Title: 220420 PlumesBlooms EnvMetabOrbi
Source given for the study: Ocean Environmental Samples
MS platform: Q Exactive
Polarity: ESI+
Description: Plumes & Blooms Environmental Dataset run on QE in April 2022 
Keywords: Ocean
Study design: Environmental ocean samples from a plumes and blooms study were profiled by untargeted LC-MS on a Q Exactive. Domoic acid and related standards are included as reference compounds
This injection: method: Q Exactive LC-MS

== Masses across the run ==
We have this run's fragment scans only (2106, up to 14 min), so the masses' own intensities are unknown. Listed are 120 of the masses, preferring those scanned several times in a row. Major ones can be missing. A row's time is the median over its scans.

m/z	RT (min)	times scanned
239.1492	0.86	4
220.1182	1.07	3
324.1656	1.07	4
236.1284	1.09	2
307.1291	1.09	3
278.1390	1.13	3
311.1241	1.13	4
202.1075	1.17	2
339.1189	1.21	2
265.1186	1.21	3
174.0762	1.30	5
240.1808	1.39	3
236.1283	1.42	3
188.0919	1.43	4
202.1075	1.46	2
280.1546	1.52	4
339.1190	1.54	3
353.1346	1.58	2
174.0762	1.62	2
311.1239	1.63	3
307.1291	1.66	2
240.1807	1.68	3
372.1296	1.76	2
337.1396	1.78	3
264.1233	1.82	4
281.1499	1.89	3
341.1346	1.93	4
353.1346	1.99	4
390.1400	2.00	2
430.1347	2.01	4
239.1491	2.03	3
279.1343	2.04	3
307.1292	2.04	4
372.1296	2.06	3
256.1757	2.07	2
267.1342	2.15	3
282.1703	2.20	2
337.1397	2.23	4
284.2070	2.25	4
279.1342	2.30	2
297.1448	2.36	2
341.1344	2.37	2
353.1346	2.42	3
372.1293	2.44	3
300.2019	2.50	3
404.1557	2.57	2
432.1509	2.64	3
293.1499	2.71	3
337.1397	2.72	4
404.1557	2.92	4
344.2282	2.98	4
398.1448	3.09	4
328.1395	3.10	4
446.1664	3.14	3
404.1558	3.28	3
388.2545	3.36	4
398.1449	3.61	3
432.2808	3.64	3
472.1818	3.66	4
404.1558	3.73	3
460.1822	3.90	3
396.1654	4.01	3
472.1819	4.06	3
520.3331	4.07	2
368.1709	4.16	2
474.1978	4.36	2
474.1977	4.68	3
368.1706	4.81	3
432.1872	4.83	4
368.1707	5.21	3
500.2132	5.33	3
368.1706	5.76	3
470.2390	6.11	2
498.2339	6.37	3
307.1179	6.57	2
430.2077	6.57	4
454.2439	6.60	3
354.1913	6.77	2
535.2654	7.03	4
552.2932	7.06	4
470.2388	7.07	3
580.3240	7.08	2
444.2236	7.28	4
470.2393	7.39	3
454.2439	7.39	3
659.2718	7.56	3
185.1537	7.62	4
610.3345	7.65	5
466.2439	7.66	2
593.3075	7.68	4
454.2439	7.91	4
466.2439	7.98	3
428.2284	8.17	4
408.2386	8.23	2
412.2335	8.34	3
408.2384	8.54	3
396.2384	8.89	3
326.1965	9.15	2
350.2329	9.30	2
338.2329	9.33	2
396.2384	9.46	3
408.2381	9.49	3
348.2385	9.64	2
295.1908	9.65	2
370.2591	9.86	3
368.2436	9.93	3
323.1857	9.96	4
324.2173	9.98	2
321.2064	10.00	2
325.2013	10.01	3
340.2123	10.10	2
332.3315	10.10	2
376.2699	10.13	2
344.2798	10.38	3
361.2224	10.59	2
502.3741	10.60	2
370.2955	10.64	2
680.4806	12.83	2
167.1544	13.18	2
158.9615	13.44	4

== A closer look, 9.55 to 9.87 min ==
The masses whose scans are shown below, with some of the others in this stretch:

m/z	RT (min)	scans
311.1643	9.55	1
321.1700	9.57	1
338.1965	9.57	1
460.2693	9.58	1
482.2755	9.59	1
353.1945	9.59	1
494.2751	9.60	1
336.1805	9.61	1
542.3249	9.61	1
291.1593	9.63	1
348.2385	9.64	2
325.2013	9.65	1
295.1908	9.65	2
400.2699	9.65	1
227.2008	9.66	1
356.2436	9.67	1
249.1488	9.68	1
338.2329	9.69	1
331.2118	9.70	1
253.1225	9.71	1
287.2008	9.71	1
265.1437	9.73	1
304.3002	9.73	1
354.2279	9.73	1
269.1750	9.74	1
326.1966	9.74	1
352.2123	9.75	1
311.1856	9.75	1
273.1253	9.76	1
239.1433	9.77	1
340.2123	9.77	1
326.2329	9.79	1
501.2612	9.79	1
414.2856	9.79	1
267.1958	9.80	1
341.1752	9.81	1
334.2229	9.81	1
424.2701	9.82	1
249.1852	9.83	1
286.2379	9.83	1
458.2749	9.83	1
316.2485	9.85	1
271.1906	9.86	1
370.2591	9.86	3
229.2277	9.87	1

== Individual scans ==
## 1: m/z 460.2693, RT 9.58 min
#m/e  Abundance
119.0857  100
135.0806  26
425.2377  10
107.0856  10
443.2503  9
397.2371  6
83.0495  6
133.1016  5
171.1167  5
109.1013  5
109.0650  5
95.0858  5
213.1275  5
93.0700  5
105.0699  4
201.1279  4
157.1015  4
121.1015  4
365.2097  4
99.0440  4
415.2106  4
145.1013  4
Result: Fragments: 135.0806 C9H11O+, 119.0857 C9H11+, 107.0856 C8H11+. Ion C26H38NO6+, likely [M+NH4]+ of C26H34O6; structure open. (p = 0.91)

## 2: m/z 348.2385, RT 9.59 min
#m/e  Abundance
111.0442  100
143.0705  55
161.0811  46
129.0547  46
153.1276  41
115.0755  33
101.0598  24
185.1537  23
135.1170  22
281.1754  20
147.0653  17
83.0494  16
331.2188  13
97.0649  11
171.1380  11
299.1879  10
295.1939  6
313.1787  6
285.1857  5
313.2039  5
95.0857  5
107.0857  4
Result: Ion C17H34NO6+, likely [M+NH4]+ of C17H30O6; structure open. (p = 1.00) Class: Fatty Acyls.

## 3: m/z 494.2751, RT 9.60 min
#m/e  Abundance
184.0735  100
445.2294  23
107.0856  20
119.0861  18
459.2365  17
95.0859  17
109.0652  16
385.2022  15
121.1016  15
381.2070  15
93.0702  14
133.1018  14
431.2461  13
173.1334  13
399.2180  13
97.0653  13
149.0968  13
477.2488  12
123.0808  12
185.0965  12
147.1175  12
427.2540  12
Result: Precursor loses NH3 to 477.2488. Tentative formulas, best first: C26H40NO8+, score 0.84. Assuming C26H40NO8+: assigned product ions: 119.0861 C9H11+, 109.0652 C7H9O+, 107.0856 C8H11+, 95.0859 C7H11+.

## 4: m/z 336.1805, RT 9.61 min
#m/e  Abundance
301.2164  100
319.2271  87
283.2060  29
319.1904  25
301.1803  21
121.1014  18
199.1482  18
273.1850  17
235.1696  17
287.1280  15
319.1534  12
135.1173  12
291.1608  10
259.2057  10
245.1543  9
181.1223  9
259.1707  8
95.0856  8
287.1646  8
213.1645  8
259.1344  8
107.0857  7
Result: Precursor loses NH3 to 319.1534. Ion C18H26NO5+, likely [M+NH4]+ of C18H22O5; structure open. Much of the strong signal is not assigned to this ion.

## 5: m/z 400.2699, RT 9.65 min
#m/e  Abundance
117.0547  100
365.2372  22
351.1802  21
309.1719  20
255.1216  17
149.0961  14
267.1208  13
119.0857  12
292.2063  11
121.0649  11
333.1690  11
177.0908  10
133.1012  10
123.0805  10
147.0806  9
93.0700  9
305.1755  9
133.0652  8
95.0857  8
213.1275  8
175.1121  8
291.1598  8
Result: Peaks explained: 149.0961 C10H13O+, 117.0547 C5H9O3+. Ion C21H38NO6+, likely [M+NH4]+ of C21H34O6; structure open. (p = 0.90)

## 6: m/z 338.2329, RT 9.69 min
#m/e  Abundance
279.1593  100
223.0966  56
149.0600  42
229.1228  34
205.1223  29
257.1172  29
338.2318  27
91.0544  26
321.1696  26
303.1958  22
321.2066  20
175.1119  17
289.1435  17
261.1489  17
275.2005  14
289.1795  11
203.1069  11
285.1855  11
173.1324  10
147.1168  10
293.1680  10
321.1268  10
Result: Precursor loses NH3 to 321.2066, H2O + NH3 to 303.1958, C3H9N to 279.1593. Ion C19H32NO4+, likely [M+NH4]+ of C19H28O4; structure open. (p = 0.85)

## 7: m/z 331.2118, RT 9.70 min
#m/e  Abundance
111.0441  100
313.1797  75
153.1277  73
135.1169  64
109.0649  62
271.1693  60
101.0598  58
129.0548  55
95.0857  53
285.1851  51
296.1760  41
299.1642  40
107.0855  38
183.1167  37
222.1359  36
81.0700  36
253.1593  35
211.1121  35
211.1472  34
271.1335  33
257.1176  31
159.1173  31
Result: Comes out with scan 2, and together they fit one molecule, C17H30O6, as [M+NH4]+ there and [M+H]+ here. So this ion is probably C17H31O6+.

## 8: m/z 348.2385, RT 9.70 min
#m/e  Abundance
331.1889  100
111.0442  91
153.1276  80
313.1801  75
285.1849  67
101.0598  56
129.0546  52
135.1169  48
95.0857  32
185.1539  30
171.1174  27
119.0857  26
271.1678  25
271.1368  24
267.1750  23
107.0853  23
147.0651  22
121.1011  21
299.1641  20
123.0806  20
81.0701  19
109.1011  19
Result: Ion C17H34NO6+, likely [M+NH4]+ of C17H30O6; structure open. (p = 0.96)

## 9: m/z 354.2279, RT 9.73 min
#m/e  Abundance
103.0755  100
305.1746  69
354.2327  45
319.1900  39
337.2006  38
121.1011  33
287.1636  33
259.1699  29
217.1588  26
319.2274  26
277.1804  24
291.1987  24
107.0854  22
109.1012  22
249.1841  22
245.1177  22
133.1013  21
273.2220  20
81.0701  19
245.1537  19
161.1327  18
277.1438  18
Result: Assigned product ions: 337.2006 C19H29O5+, 319.1900 C19H27O4+, 305.1746 C18H25O4+, 103.0755 C5H11O2+. Ion C19H32NO5+, likely [M+NH4]+ of C19H28O5; structure open. (p = 0.96)

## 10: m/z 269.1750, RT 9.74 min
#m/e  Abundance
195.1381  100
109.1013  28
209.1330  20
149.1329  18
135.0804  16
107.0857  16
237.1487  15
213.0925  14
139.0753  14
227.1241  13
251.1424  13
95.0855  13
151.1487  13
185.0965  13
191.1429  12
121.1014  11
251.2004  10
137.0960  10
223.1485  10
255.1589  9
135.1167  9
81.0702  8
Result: Precursor loses CH4O to 237.1487. Assigned product ions: 195.1381 C12H19O2+, 109.1013 C8H13+. Ion C15H25O4+, likely [M+H]+ of C15H24O4; structure open. (p = 0.86)

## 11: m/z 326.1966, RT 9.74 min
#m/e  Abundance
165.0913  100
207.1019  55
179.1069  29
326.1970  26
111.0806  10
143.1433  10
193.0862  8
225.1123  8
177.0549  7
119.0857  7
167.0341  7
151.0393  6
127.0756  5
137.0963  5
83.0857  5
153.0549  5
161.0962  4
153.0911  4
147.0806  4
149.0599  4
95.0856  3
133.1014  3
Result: The ion is C17H28NO5+. (p = 0.92)

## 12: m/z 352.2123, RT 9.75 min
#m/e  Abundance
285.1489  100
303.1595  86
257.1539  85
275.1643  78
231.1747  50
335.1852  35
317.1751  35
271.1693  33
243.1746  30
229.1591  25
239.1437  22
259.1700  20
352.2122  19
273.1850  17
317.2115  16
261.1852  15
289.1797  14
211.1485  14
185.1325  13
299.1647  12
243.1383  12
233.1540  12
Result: Ion C19H30NO5+, likely [M+NH4]+ of C19H26O5; structure open. (p = 1.00)

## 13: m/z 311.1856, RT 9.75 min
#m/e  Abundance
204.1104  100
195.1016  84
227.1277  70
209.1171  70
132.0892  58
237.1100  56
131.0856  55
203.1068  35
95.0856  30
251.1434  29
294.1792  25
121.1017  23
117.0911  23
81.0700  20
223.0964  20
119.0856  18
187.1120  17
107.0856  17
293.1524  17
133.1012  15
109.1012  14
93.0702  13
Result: Best ion formula, uncertain: C17H27O5+. A better scan would help confirm this. (p = 0.76)

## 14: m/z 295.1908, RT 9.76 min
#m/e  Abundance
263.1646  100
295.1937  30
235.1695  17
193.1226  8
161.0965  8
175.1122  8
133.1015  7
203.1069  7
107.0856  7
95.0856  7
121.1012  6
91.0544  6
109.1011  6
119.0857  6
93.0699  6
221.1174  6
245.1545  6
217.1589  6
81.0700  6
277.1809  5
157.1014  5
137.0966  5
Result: Fragments: 263.1646 C16H23O3+, 235.1695 C15H23O2+, 193.1226 C12H17O2+, 161.0965 C11H13O+. The ion is C17H27O4+. (p = 1.00)

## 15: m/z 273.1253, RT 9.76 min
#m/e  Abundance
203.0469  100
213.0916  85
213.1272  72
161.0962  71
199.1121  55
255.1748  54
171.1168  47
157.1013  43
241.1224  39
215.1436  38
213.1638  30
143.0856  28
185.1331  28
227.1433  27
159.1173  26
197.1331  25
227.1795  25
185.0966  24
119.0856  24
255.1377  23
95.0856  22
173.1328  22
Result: Small ions: 171.1168 C13H15+, 159.1173 C12H15+, 157.1013 C12H13+, 143.0856 C11H11+, 119.0856 C9H11+.

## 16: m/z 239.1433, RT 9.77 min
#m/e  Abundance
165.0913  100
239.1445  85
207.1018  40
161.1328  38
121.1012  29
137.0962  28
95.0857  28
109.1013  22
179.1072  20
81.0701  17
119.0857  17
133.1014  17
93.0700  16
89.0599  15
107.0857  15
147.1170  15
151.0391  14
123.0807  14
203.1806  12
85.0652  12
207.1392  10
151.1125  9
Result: Assigned product ions: 137.0962 C9H13O+, 121.1012 C9H13+, 109.1013 C8H13+, 95.0857 C7H11+. Best ion formula, uncertain: C17H19O+.

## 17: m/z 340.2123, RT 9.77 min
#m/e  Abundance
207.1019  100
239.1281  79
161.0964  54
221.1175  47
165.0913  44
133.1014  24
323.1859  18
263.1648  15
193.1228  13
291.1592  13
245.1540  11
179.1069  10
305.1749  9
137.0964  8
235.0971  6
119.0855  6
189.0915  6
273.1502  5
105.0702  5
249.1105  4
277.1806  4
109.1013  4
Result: The ion is C18H30NO5+. (p = 0.99)

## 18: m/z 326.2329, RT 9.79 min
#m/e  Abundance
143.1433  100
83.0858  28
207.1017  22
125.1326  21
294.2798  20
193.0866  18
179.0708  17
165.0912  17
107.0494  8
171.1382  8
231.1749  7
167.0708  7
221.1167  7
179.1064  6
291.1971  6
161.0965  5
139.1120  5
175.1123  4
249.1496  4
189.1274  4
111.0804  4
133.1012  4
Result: Ion C18H32NO4+, likely [M+NH4]+ of C18H28O4; structure open. (p = 0.94)

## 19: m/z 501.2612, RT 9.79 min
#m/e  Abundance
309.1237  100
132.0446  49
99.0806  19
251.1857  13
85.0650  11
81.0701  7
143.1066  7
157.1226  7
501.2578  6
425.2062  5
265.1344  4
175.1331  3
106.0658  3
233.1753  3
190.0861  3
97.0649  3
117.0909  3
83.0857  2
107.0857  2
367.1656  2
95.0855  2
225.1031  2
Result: Small ions: 157.1226 C9H17O2+, 143.1066 C8H15O2+, 99.0806 C6H11O+, 85.0650 C5H9O+, 81.0701 C6H9+.

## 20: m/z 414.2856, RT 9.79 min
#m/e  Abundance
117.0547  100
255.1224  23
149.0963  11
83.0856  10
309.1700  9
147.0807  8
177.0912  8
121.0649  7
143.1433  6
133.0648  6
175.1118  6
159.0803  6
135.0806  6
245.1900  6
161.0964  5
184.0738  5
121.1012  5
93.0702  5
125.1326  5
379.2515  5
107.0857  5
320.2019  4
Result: Ion C22H40NO6+, likely [M+NH4]+ of C22H36O6; structure open. (p = 0.96)

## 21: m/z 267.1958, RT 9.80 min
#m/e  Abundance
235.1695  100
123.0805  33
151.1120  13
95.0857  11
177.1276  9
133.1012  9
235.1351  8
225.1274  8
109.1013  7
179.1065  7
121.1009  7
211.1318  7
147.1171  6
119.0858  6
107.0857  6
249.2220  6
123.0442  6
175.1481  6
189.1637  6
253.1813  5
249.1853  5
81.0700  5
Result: The ion is C16H27O3+. (p = 1.00)

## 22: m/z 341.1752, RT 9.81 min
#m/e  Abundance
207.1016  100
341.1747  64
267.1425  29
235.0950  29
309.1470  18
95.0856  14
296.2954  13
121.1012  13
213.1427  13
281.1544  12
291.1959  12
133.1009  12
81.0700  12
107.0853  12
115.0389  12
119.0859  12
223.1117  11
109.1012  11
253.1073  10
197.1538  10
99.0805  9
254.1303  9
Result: Peaks explained: 207.1016 C12H15O3+, 121.1012 C9H13+, 95.0856 C7H11+. Best ion formula, uncertain: C21H25O4+. (p = 0.72)

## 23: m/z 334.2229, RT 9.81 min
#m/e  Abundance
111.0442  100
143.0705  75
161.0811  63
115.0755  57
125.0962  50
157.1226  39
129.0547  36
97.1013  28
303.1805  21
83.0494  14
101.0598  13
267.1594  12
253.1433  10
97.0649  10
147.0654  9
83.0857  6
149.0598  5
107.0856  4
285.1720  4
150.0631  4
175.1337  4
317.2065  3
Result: Ion C16H32NO6+, likely [M+NH4]+ of C16H28O6; structure open. (p = 1.00) Class: Fatty Acyls.

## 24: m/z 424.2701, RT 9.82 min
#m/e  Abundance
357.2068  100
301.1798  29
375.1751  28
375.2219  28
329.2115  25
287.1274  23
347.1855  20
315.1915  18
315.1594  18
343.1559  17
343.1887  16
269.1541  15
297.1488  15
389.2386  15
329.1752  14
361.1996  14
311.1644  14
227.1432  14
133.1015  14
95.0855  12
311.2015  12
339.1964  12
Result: Ion C23H38NO6+, likely [M+NH4]+ of C23H34O6; structure open. (p = 0.79)

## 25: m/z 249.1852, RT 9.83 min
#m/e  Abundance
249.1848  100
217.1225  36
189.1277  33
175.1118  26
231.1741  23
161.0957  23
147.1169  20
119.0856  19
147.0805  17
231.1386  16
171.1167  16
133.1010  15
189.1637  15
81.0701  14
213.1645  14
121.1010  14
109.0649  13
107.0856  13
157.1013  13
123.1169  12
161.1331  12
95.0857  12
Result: Precursor loses H2O to 231.1741, 2 H2O to 213.1645, C2H4O2 to 189.1637. Assigned ions: 189.1277 C13H17O+, 175.1118 C12H15O+. The ion is C16H25O2+. (p = 1.00)

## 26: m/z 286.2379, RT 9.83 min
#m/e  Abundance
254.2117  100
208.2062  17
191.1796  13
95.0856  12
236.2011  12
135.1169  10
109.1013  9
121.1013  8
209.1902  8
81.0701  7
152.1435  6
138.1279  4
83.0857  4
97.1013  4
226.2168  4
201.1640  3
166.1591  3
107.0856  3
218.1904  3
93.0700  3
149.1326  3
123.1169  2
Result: Fragment formulas: 254.2117 C15H28NO2+, 236.2011 C15H26NO+, 208.2062 C14H26N+, 191.1796 C14H23+, 135.1169 C10H15+, 95.0856 C7H11+. Ion C16H32NO3+, likely [M+H]+ of C16H31NO3; structure open. (p = 0.99)

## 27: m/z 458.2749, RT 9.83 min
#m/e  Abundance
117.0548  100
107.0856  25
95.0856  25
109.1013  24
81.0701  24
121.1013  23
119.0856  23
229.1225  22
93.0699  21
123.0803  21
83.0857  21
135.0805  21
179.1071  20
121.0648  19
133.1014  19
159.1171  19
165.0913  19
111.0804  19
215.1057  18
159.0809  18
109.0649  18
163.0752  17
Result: Best ion formula, uncertain: C23H40NO8+. (p = 0.57)

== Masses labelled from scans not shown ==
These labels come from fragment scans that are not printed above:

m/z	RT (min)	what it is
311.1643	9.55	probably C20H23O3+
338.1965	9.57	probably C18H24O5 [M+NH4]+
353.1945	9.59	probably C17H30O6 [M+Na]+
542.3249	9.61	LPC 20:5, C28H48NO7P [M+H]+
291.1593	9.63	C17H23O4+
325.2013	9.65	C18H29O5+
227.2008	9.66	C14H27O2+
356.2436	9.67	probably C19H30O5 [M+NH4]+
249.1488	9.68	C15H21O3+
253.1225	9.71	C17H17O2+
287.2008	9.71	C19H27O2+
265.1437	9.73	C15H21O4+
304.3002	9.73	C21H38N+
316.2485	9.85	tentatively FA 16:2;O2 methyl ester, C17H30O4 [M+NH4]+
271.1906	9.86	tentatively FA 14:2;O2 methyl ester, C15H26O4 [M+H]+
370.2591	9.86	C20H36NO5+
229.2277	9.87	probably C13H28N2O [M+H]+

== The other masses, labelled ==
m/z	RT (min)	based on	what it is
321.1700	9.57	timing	probably [M+H]+ of the molecule that gives 338.1965 (C18H24O5)
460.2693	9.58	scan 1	probably C26H34O6 [M+NH4]+
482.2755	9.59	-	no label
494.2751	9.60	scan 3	no label
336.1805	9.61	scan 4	probably C18H22O5 [M+NH4]+ (the spectrum may be mixed)
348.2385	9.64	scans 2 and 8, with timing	probably [M+NH4]+ of the molecule that gives 331.2118 (C17H30O6)
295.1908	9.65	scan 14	C17H27O4+
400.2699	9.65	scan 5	probably C21H34O6 [M+NH4]+
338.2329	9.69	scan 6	probably C19H28O4 [M+NH4]+
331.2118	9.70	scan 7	probably C17H30O6 [M+H]+
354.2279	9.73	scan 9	probably C19H28O5 [M+NH4]+
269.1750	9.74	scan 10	probably C15H24O4 [M+H]+
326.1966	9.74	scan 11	C17H28NO5+
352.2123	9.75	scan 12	probably C19H26O5 [M+NH4]+
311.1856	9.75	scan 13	tentatively C17H27O5+
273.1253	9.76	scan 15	no label
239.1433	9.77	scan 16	tentatively C17H19O+
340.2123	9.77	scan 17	C18H30NO5+
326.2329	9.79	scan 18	probably C18H28O4 [M+NH4]+
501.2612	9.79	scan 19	no label
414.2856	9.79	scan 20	probably C22H36O6 [M+NH4]+
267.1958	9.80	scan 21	C16H27O3+
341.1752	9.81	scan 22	tentatively C21H25O4+
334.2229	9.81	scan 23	probably C16H28O6 [M+NH4]+
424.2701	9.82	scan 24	probably C23H34O6 [M+NH4]+
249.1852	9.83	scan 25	C16H25O2+
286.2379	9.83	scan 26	probably C16H31NO3 [M+H]+
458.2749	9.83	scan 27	tentatively C23H40NO8+

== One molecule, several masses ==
- At 9.57 min, 2 masses probably come from one molecule, C18H24O5: 338.1965 [M+NH4]+ and 321.1700 [M+H]+.
- At 9.70 min, 2 masses probably come from one molecule, C17H30O6: 331.2118 [M+H]+ and 348.2385 [M+NH4]+.